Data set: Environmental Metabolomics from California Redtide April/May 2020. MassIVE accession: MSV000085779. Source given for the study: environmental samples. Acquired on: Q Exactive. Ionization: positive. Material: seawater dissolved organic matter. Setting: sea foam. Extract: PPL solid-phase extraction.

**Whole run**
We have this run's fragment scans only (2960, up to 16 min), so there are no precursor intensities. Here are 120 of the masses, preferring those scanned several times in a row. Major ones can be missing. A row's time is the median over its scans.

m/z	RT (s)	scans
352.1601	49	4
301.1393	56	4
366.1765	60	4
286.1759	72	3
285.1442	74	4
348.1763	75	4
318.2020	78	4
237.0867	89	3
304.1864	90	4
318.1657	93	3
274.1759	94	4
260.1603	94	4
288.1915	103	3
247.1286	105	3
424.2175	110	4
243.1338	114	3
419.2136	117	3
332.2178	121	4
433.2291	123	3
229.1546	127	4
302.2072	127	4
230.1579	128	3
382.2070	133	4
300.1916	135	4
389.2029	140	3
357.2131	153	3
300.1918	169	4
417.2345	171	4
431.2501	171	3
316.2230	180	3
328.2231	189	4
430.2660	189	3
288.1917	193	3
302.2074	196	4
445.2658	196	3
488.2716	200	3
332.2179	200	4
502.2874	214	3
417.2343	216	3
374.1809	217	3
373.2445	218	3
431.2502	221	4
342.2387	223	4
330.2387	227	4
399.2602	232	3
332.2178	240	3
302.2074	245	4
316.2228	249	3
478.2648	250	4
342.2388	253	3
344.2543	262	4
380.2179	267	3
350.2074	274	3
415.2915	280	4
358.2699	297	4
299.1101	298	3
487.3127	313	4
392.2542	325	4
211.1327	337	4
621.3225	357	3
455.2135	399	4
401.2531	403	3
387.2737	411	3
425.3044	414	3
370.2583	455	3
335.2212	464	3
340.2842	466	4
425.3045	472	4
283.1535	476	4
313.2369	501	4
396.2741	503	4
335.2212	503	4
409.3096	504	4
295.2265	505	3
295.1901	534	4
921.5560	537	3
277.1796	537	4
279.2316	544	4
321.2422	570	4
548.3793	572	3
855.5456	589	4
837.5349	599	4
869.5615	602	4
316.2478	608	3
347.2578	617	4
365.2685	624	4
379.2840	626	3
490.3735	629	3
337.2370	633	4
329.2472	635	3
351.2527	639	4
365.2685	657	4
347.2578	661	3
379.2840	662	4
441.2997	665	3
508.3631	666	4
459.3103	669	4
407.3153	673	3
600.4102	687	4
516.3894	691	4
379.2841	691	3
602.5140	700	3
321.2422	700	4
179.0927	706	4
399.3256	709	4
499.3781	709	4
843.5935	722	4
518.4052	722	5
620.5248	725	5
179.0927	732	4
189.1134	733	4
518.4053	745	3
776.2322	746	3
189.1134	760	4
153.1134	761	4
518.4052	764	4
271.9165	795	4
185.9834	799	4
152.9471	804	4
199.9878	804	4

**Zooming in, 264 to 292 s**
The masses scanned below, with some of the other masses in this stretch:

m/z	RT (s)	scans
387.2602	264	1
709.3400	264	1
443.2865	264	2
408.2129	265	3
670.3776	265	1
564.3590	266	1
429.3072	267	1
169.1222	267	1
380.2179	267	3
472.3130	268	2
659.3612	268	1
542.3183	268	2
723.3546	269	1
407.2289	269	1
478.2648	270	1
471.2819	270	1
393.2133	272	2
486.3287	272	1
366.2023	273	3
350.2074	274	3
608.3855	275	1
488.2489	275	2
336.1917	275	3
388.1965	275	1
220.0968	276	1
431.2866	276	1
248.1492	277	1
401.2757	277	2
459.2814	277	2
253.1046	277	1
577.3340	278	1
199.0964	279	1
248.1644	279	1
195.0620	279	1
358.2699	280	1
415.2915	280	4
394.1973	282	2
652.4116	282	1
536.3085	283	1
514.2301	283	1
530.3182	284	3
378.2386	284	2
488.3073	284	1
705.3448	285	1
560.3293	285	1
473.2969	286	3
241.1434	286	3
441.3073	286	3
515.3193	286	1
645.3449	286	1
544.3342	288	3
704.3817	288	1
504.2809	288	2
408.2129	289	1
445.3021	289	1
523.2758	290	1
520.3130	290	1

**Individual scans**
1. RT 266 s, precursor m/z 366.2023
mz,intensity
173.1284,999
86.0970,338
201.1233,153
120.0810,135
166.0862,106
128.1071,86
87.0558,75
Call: Tentatively Ser-Leu-Phe, CC(C)CC(NC(=O)C(N)CO)C(=O)NC(Cc1ccccc1)C(=O)O or a related isomer (C18H27N3O5, [M+H]+). Confidence 0.53. Class: Polypeptides.
Possible structures for C18H27N3O5 [M+H]+ (probability):
  Ser-Leu-Phe, CC(C)CC(NC(=O)C(N)CO)C(=O)NC(Cc1ccccc1)C(=O)O 26%
  Ser-Ile-Phe, CCC(C)C(NC(=O)C(N)CO)C(=O)NC(Cc1ccccc1)C(=O)O 7%
  not listed 67%
Fragment ions:
  86.0970 C5H12N+
  87.0558 C3H7N2O+
  120.0810 C8H10N+
  128.1071 C7H14NO+
  166.0862 C9H12NO2+
  173.1284 C8H17N2O2+
  201.1233 C9H17N2O3+

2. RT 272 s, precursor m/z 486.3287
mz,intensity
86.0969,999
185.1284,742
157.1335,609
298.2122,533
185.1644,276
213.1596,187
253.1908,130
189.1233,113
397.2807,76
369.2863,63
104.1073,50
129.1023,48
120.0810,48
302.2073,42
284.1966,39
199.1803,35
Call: Tentatively CCC(C)C(N)C(=O)NC(C)C(=O)NC(C)C(=O)NC(CC(C)C)C(=O)NC(C(=O)O)C(C)C or a related isomer (C23H43N5O6, [M+H]+). Confidence 0.51.
Fragment ions:
  86.0969 C5H12N+
  104.1073 C5H14NO+
  120.0810 C8H10N+
  129.1023 C6H13N2O+
  157.1335 C8H17N2O+
  185.1284 C9H17N2O2+
  185.1644 C10H21N2O+
  189.1233 C8H17N2O3+
  213.1596 C11H21N2O2+
  253.1908 C14H25N2O2+
  298.2122 C15H28N3O3+
  302.2073 C14H28N3O4+
  369.2863 C19H37N4O3+
  397.2807 C20H37N4O4+ loss of C3H7NO2

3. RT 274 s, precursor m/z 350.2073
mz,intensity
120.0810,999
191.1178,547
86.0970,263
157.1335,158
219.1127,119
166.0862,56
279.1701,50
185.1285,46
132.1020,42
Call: C18H28N3O4+; most likely C18H27N3O4 as [M+H]+. No structure assigned. Confidence 1.00.
Possible structures for C18H27N3O4 [M+H]+ (probability):
  Ala-Phe-Leu, CC(C)CC(NC(=O)C(Cc1ccccc1)NC(=O)C(C)N)C(=O)O 16%
  Ala-Phe-Ile, CCC(C)C(NC(=O)C(Cc1ccccc1)NC(=O)C(C)N)C(=O)O 12%
  not listed 72%
Fragment ions:
  86.0970 C5H12N+
  120.0810 C8H10N+
  132.1020 C6H14NO2+
  157.1335 C8H17N2O+
  166.0862 C9H12NO2+
  185.1285 C9H17N2O2+
  191.1178 C11H15N2O+
  219.1127 C12H15N2O2+
  279.1701 C15H23N2O3+ loss of C3H5NO

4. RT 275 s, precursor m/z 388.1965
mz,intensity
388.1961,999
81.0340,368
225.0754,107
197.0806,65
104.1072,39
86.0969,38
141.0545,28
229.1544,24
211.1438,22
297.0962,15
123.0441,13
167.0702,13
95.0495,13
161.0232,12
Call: Formula candidates: C18H30NO8+, score 0.79. Under C18H30NO8+: assigned product ions: 225.0754 C11H13O5+, 197.0806 C10H13O4+, 141.0545 C7H9O3+, 81.0340 C5H5O+. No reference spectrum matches.

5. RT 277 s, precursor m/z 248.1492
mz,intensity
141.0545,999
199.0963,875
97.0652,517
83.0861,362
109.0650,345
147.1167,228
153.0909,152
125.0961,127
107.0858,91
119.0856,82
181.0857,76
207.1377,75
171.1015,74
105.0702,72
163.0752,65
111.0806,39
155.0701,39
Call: C11H22NO5+; most likely C11H18O5 as [M+NH4]+. No structure assigned. Confidence 0.98.
Fragment ions:
  83.0861 C6H11+
  97.0652 C6H9O+
  105.0702 C8H9+
  107.0858 C8H11+
  109.0650 C7H9O+
  119.0856 C9H11+
  125.0961 C8H13O+
  153.0909 C9H13O2+
  163.0752 C10H11O2+
  171.1015 C9H15O3+ loss of C2H7NO2
  181.0857 C10H13O3+
  199.0963 C10H15O4+

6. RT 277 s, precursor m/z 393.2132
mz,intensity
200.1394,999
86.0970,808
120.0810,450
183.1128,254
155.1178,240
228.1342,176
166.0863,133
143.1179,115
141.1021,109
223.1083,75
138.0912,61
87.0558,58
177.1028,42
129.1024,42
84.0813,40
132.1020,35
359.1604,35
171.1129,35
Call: Tentatively Asn-Ile-Phe, CCC(C)C(NC(=O)C(N)CC(N)=O)C(=O)NC(Cc1ccccc1)C(=O)O or a related isomer (C19H28N4O5, [M+H]+). Confidence 0.52. Class: Polypeptides.
Possible structures for C19H28N4O5 [M+H]+ (probability):
  Asn-Ile-Phe, CCC(C)C(NC(=O)C(N)CC(N)=O)C(=O)NC(Cc1ccccc1)C(=O)O 10%
  Asn-Leu-Phe, CC(C)CC(NC(=O)C(N)CC(N)=O)C(=O)NC(Cc1ccccc1)C(=O)O 8%
  not listed 82%
Fragment ions:
  84.0813 C5H10N+
  86.0970 C5H12N+
  87.0558 C3H7N2O+
  120.0810 C8H10N+
  129.1024 C6H13N2O+
  138.0912 C8H12NO+
  141.1021 C7H13N2O+
  143.1179 C7H15N2O+
  155.1178 C8H15N2O+
  166.0863 C9H12NO2+
  177.1028 C10H13N2O+
  183.1128 C9H15N2O2+
  200.1394 C9H18N3O2+
  223.1083 C11H15N2O3+
  228.1342 C10H18N3O3+

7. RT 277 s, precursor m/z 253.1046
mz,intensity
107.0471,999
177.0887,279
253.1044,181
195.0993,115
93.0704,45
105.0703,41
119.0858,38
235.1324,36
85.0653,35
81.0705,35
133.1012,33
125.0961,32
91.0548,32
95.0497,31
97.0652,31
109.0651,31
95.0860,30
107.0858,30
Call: Appears at about the same time as scan 5, and the two masses fit one molecule, C11H18O5, as [M+NH4]+ there and [M+Na]+ here. That would make the ion C11H18NaO5+.
Fragment ions:
  93.0704 C7H9+
  105.0703 C8H9+
  107.0471 C5H8NaO+
  177.0887 C9H14NaO2+ loss of C2H4O3
  195.0993 C9H16NaO3+ loss of C2H2O2
  253.1044 C11H18NaO5+ (precursor)

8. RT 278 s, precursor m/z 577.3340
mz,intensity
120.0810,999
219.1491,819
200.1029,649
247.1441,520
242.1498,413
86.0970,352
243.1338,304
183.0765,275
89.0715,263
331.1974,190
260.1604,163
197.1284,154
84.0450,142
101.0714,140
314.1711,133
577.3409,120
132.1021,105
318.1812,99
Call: C28H45N6O7+; most likely C28H44N6O7 as [M+H]+. No structure assigned. Confidence 0.99. Class: Carboxylic acids and derivatives.
Fragment ions:
  84.0450 C4H6NO+
  86.0970 C5H12N+
  89.0715 C3H9N2O+
  101.0714 C4H9N2O+
  120.0810 C8H10N+
  132.1021 C6H14NO2+
  183.0765 C8H11N2O3+
  197.1284 C10H17N2O2+
  200.1029 C8H14N3O3+
  219.1491 C13H19N2O+
  242.1498 C11H20N3O3+
  243.1338 C11H19N2O4+
  247.1441 C14H19N2O2+
  260.1604 C11H22N3O4+
  314.1711 C14H24N3O5+
  318.1812 C17H24N3O3+
  331.1974 C14H27N4O5+
  577.3409 C28H45N6O7+ (precursor)

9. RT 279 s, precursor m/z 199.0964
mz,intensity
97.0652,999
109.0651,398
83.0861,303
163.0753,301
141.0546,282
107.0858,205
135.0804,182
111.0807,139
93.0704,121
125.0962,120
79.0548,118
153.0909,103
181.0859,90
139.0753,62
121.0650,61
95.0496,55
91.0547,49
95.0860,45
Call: The ion is C10H15O4+. Confidence 1.00.
Fragment ions:
  79.0548 C6H7+
  83.0861 C6H11+
  91.0547 C7H7+
  93.0704 C7H9+
  95.0496 C6H7O+
  95.0860 C7H11+
  97.0652 C6H9O+
  107.0858 C8H11+ loss of C2H4O4
  109.0651 C7H9O+ loss of C3H6O3
  111.0807 C7H11O+ loss of C3H4O3
  121.0650 C8H9O+ loss of C2H6O3
  125.0962 C8H13O+ loss of C2H2O3
  135.0804 C9H11O+ loss of CH2O2 + H2O
  139.0753 C8H11O2+ loss of C2H4O2
  141.0546 C7H9O3+ loss of C3H6O
  153.0909 C9H13O2+ loss of CH2O2
  163.0753 C10H11O2+ loss of 2 H2O
  181.0859 C10H13O3+ loss of H2O

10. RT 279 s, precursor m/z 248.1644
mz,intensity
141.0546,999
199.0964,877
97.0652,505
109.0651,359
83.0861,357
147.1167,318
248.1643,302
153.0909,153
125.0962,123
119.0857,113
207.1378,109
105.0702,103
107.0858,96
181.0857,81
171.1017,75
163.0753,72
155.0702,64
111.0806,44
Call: The ion is C15H22NO2+. This ion alone may not settle the call. Confidence 0.96.
Fragment ions:
  83.0861 C6H11+
  97.0652 C6H9O+
  105.0702 C8H9+
  107.0858 C8H11+
  109.0651 C7H9O+
  111.0806 C7H11O+
  119.0857 C9H11+
  125.0962 C8H13O+
  153.0909 C9H13O2+ loss of C6H9N
  163.0753 C10H11O2+ loss of C5H11N
  207.1378 C13H19O2+ loss of C2H3N
  248.1643 C15H22NO2+ (precursor)

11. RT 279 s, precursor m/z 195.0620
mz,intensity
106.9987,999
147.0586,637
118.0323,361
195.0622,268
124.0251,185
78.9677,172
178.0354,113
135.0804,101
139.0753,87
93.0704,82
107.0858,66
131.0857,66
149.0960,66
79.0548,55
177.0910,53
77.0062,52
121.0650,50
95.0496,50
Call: C6H15N2OS2+; most likely C6H14N2OS2 as [M+H]+. No structure assigned. Confidence 0.94. Class: Carboxylic acids and derivatives.
Possible structures for C6H14N2OS2 [M+H]+ (probability):
  CSSCCNC(=O)CCN (in silico) 21%
  not listed 79%
Fragment ions:
  77.0062 C2H5OS+
  78.9677 CH3S2+
  79.0548 C6H7+
  95.0496 C6H7O+
  106.9987 C3H7S2+ loss of C3H8N2O
  118.0323 C4H8NOS+ loss of C2H7NS
  124.0251 C3H10NS2+ loss of C3H5NO
  147.0586 C5H11N2OS+ loss of CH4S
  178.0354 C6H12NOS2+ loss of NH3
  195.0622 C6H15N2OS2+ (precursor)

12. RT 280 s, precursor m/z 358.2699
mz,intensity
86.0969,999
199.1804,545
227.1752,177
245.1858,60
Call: C18H36N3O4+; most likely C18H35N3O4 as [M+H]+. No structure assigned. Confidence 0.99.
Possible structures for C18H35N3O4 [M+H]+ (probability):
  Leu-leu-leu, CC(C)CC(N)C(=O)NC(CC(C)C)C(=O)NC(CC(C)C)C(=O)O 15%
  Ile-Ile-Ile, CCC(C)C(N)C(=O)NC(C(=O)NC(C(=O)O)C(C)CC)C(C)CC 4%
  not listed 81%
Fragment ions:
  86.0969 C5H12N+
  199.1804 C11H23N2O+
  227.1752 C12H23N2O2+
  245.1858 C12H25N2O3+

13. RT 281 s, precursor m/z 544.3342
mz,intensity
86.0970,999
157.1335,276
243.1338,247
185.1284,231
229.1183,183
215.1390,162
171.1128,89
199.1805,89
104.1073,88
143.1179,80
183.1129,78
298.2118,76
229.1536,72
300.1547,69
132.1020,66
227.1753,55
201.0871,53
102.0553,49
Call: C25H46N5O8+; most likely C25H45N5O8 as [M+H]+. No structure assigned. Confidence 0.81.
Fragment ions:
  86.0970 C5H12N+
  102.0553 C4H8NO2+
  104.1073 C5H14NO+
  132.1020 C6H14NO2+
  143.1179 C7H15N2O+
  157.1335 C8H17N2O+
  171.1128 C8H15N2O2+
  183.1129 C9H15N2O2+
  185.1284 C9H17N2O2+
  199.1805 C11H23N2O+
  201.0871 C8H13N2O4+
  215.1390 C10H19N2O3+
  227.1753 C12H23N2O2+
  229.1183 C10H17N2O4+
  243.1338 C11H19N2O4+
  298.2118 C15H28N3O3+
  300.1547 C13H22N3O5+

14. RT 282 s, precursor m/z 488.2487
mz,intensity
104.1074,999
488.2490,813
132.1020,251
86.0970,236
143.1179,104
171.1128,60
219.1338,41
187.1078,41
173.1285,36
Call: Fragments with one fitting formula: 171.1128 C8H15N2O2+, 143.1179 C7H15N2O+, 132.1020 C6H14NO2+, 104.1074 C5H14NO+, 86.0970 C5H12N+. Formula: undetermined. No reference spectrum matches.

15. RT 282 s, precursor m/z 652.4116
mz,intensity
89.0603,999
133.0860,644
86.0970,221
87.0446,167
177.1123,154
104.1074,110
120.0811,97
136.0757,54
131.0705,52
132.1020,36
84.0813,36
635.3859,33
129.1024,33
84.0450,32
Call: Ion formula probably C28H62NO15+. Confidence 0.90. Class: Organooxygen compounds.
Fragment ions:
  87.0446 C4H7O2+
  89.0603 C4H9O2+
  131.0705 C6H11O3+
  177.1123 C8H17O4+

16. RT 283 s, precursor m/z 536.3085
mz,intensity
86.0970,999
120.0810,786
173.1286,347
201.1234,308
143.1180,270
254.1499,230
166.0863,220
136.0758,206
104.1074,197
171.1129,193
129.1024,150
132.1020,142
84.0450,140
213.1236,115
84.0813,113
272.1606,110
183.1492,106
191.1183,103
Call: Ion formula probably C26H42N5O7+. This spectrum alone may not be enough to confirm it. Confidence 0.55.
Possible structures for C26H41N5O7 [M+H]+ (probability):
  CCC(C)C(N)C(=O)NC(CCC(=O)O)C(=O)NC(CCCCN)C(=O)NC(Cc1ccccc1)C(=O)O (in silico) 11%
  not listed 89%
Fragment ions:
  84.0450 C4H6NO+
  84.0813 C5H10N+
  86.0970 C5H12N+
  104.1074 C5H14NO+
  120.0810 C8H10N+
  129.1024 C6H13N2O+
  132.1020 C6H14NO2+
  136.0758 C8H10NO+
  143.1180 C7H15N2O+
  166.0863 C9H12NO2+
  171.1129 C8H15N2O2+
  173.1286 C8H17N2O2+
  183.1492 C10H19N2O+
  191.1183 C11H15N2O+
  201.1234 C9H17N2O3+
  213.1236 C10H17N2O3+
  254.1499 C12H20N3O3+
  272.1606 C12H22N3O4+

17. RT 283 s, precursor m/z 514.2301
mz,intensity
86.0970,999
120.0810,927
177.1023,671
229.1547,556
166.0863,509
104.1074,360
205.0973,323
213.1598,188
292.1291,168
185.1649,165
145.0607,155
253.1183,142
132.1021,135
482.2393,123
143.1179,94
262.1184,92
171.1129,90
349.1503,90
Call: C25H32N5O7+; most likely C25H31N5O7 as [M+H]+. No structure assigned. Confidence 0.99. Class: Polypeptides.
Possible structures for C25H31N5O7 [M+H]+ (probability):
  NCC(=O)NC(Cc1ccccc1)C(=O)NCC(=O)NC(CO)C(=O)NC(Cc1ccccc1)C(=O)O (in silico) 16%
  not listed 84%
Fragment ions:
  86.0970 C5H12N+
  104.1074 C5H14NO+
  120.0810 C8H10N+
  132.1021 C6H14NO2+
  143.1179 C7H15N2O+
  145.0607 C5H9N2O3+
  166.0863 C9H12NO2+
  171.1129 C8H15N2O2+
  177.1023 C10H13N2O+
  185.1649 C10H21N2O+
  205.0973 C11H13N2O2+
  213.1598 C11H21N2O2+
  229.1547 C11H21N2O3+
  253.1183 C12H17N2O4+
  262.1184 C13H16N3O3+
  292.1291 C14H18N3O4+
  349.1503 C16H21N4O5+

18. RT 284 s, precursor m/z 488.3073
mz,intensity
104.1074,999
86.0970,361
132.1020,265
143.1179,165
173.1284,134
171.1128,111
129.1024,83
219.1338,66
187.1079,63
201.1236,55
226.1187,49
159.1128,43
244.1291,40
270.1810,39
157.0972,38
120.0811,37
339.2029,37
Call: C22H42N5O7+; most likely C22H41N5O7 as [M+H]+. No structure assigned. Confidence 0.76.
Fragment ions:
  86.0970 C5H12N+
  104.1074 C5H14NO+
  129.1024 C6H13N2O+
  132.1020 C6H14NO2+
  143.1179 C7H15N2O+
  159.1128 C7H15N2O2+
  171.1128 C8H15N2O2+
  173.1284 C8H17N2O2+
  187.1079 C8H15N2O3+
  201.1236 C9H17N2O3+
  219.1338 C9H19N2O4+
  226.1187 C10H16N3O3+

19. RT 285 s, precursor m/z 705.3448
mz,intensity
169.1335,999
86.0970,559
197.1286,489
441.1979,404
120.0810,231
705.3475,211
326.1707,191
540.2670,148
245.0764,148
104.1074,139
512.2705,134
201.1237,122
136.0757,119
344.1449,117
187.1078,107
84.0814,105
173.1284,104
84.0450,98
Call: Fragments with one fitting formula: 173.1284 C8H17N2O2+, 169.1335 C9H17N2O+, 136.0757 C8H10NO+, 120.0810 C8H10N+, 104.1074 C5H14NO+, 86.0970 C5H12N+, 84.0814 C5H10N+, 84.0450 C4H6NO+. Formula: undetermined. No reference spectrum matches.

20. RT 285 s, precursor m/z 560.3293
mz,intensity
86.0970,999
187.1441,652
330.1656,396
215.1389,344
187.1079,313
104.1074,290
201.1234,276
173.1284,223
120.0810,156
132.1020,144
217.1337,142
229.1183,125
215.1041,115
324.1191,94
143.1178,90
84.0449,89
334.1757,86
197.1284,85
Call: Fragments with one fitting formula: 173.1284 C8H17N2O2+, 143.1178 C7H15N2O+, 132.1020 C6H14NO2+, 120.0810 C8H10N+, 104.1074 C5H14NO+, 86.0970 C5H12N+, 84.0449 C4H6NO+. Formula candidates: C28H47N3NaO7+, score 0.13. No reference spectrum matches.

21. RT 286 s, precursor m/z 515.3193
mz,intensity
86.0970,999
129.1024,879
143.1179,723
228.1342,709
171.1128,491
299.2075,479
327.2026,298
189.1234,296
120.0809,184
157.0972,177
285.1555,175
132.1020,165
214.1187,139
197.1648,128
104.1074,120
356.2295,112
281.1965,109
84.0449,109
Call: Fragments with one fitting formula: 171.1128 C8H15N2O2+, 157.0972 C7H13N2O2+, 143.1179 C7H15N2O+, 132.1020 C6H14NO2+, 129.1024 C6H13N2O+, 120.0809 C8H10N+, 104.1074 C5H14NO+, 86.0970 C5H12N+, 84.0449 C4H6NO+. Formula candidates: C23H43N6O7+, score 0.11. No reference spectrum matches.

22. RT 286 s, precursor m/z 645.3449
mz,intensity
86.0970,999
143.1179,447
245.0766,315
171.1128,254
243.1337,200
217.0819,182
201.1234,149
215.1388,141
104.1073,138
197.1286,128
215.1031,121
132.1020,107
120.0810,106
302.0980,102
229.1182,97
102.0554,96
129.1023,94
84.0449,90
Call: Fragments with one fitting formula: 171.1128 C8H15N2O2+, 143.1179 C7H15N2O+, 132.1020 C6H14NO2+, 129.1023 C6H13N2O+, 120.0810 C8H10N+, 104.1073 C5H14NO+, 102.0554 C4H8NO2+, 86.0970 C5H12N+, 84.0449 C4H6NO+. Formula: undetermined. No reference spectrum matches.

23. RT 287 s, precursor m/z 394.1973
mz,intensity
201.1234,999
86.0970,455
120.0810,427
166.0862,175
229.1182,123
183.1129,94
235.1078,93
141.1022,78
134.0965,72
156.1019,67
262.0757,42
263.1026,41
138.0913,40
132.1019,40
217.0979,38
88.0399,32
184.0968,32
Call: Tentatively Asp-Ile-Phe, CCC(C)C(NC(=O)C(N)CC(=O)O)C(=O)NC(Cc1ccccc1)C(=O)O or a related isomer (C19H27N3O6, [M+H]+). Confidence 0.51. Class: Polypeptides.
Fragment ions:
  86.0970 C5H12N+
  120.0810 C8H10N+
  132.1019 C6H14NO2+
  134.0965 C9H12N+
  138.0913 C8H12NO+
  141.1022 C7H13N2O+
  156.1019 C8H14NO2+
  166.0862 C9H12NO2+
  183.1129 C9H15N2O2+
  201.1234 C9H17N2O3+
  229.1182 C10H17N2O4+
  235.1078 C12H15N2O3+
  263.1026 C13H15N2O4+

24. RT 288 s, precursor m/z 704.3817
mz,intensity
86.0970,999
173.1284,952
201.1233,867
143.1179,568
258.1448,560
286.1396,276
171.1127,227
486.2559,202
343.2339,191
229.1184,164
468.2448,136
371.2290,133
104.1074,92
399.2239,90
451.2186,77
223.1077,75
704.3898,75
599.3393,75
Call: C30H54N7O12+; most likely C30H53N7O12 as [M+H]+. No structure assigned. Confidence 0.99. Class: Polypeptides.
Fragment ions:
  86.0970 C5H12N+
  104.1074 C5H14NO+
  143.1179 C7H15N2O+
  171.1127 C8H15N2O2+
  173.1284 C8H17N2O2+
  201.1233 C9H17N2O3+
  223.1077 C11H15N2O3+
  229.1184 C10H17N2O4+
  258.1448 C11H20N3O4+
  286.1396 C12H20N3O5+
  343.2339 C16H31N4O4+
  599.3393 C27H47N6O9+
  704.3898 C30H54N7O12+ (precursor)

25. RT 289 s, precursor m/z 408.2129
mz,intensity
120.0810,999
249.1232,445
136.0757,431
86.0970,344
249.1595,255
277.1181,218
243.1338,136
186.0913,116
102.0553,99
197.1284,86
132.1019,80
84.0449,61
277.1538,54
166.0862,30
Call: C20H30N3O6+; most likely C20H29N3O6 as [M+H]+. No structure assigned. Confidence 0.98. Class: Polypeptides.
Possible structures for C20H29N3O6 [M+H]+ (probability):
  Glu-Leu-Phe, CC(C)CC(NC(=O)C(N)CCC(=O)O)C(=O)NC(Cc1ccccc1)C(=O)O 8%
  Glu-Ile-Phe, CCC(C)C(NC(=O)C(N)CCC(=O)O)C(=O)NC(Cc1ccccc1)C(=O)O 3%
  not listed 89%
Fragment ions:
  84.0449 C4H6NO+
  86.0970 C5H12N+
  102.0553 C4H8NO2+
  120.0810 C8H10N+
  132.1019 C6H14NO2+
  136.0757 C8H10NO+
  186.0913 C12H12NO+
  197.1284 C10H17N2O2+
  243.1338 C11H19N2O4+
  249.1232 C13H17N2O3+
  249.1595 C14H21N2O2+
  277.1181 C14H17N2O4+

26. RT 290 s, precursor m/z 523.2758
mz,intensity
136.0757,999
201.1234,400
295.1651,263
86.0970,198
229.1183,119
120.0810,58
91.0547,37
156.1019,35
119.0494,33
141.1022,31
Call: C25H39N4O8+; most likely C25H38N4O8 as [M+H]+. No structure assigned. Confidence 0.89. Class: Polypeptides.
Fragment ions:
  86.0970 C5H12N+
  120.0810 C8H10N+
  136.0757 C8H10NO+
  201.1234 C9H17N2O3+
  229.1183 C10H17N2O4+
  295.1651 C15H23N2O4+

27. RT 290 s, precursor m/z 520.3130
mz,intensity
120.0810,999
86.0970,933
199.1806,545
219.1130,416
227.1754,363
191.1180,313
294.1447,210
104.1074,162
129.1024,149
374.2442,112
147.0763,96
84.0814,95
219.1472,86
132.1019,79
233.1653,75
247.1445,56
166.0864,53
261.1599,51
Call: C26H42N5O6+; most likely C26H41N5O6 as [M+H]+. No structure assigned. Confidence 0.99. Class: Polypeptides.
Fragment ions:
  84.0814 C5H10N+
  86.0970 C5H12N+
  104.1074 C5H14NO+
  120.0810 C8H10N+
  129.1024 C6H13N2O+
  132.1019 C6H14NO2+
  147.0763 C5H11N2O3+
  166.0864 C9H12NO2+
  191.1180 C11H15N2O+
  199.1806 C11H23N2O+
  219.1130 C12H15N2O2+
  227.1754 C12H23N2O2+
  233.1653 C14H21N2O+
  247.1445 C14H19N2O2+
  261.1599 C15H21N2O2+
  294.1447 C14H20N3O4+
  374.2442 C21H32N3O3+

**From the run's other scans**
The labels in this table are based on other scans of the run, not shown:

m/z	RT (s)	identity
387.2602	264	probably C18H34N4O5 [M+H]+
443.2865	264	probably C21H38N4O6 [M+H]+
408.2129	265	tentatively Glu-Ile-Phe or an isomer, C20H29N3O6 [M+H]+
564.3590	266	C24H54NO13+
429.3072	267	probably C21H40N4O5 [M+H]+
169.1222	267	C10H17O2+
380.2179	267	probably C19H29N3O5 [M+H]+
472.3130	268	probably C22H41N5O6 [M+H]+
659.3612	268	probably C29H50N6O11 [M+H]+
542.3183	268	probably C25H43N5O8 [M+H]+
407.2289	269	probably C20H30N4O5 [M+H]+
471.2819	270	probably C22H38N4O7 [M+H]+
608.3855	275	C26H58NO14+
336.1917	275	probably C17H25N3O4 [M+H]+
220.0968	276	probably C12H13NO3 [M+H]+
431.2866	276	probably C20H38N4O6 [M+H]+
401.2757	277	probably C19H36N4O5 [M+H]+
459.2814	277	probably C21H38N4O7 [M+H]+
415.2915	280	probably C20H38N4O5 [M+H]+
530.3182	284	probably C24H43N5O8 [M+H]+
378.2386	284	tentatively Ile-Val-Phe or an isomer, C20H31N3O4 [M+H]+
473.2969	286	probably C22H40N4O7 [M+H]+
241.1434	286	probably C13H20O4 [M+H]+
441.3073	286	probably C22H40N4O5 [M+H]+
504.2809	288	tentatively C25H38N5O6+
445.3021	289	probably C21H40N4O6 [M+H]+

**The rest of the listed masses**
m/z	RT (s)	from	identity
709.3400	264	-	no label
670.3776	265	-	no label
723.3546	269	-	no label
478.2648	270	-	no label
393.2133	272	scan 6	tentatively Asn-Ile-Phe or an isomer, C19H28N4O5 [M+H]+
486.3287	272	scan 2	tentatively CCC(C)C(N)C(=O)NC(C)C(=O)NC(C)C(=O)NC(CC(C)C)C(=O)NC(C(=O)O)C(C)C or an isomer, C23H43N5O6 [M+H]+
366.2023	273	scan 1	tentatively Ser-Leu-Phe or an isomer, C18H27N3O5 [M+H]+
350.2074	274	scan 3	probably C18H27N3O4 [M+H]+
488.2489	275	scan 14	no label
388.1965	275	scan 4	no label
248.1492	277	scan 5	probably C11H18O5 [M+NH4]+
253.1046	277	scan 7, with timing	probably [M+Na]+ of the molecule that gives 248.1492 (C11H18O5)
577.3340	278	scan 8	probably C28H44N6O7 [M+H]+
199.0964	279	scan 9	C10H15O4+
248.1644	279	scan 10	probably C15H22NO2+
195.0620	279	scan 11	probably C6H14N2OS2 [M+H]+
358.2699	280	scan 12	probably C18H35N3O4 [M+H]+
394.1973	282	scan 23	tentatively Asp-Ile-Phe or an isomer, C19H27N3O6 [M+H]+
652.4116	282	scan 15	tentatively C28H62NO15+
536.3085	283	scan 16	tentatively C26H42N5O7+
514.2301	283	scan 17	probably C25H31N5O7 [M+H]+
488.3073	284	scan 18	probably C22H41N5O7 [M+H]+
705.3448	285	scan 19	no label
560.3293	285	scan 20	no label
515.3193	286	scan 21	no label
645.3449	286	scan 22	no label
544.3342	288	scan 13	probably C25H45N5O8 [M+H]+
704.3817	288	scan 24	probably C30H53N7O12 [M+H]+
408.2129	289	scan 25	probably C20H29N3O6 [M+H]+
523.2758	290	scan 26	probably C25H38N4O8 [M+H]+
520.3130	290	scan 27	probably C26H41N5O6 [M+H]+

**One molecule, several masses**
- At 277 s, 2 masses probably come from one molecule, C11H18O5: 248.1492 [M+NH4]+ and 253.1046 [M+Na]+.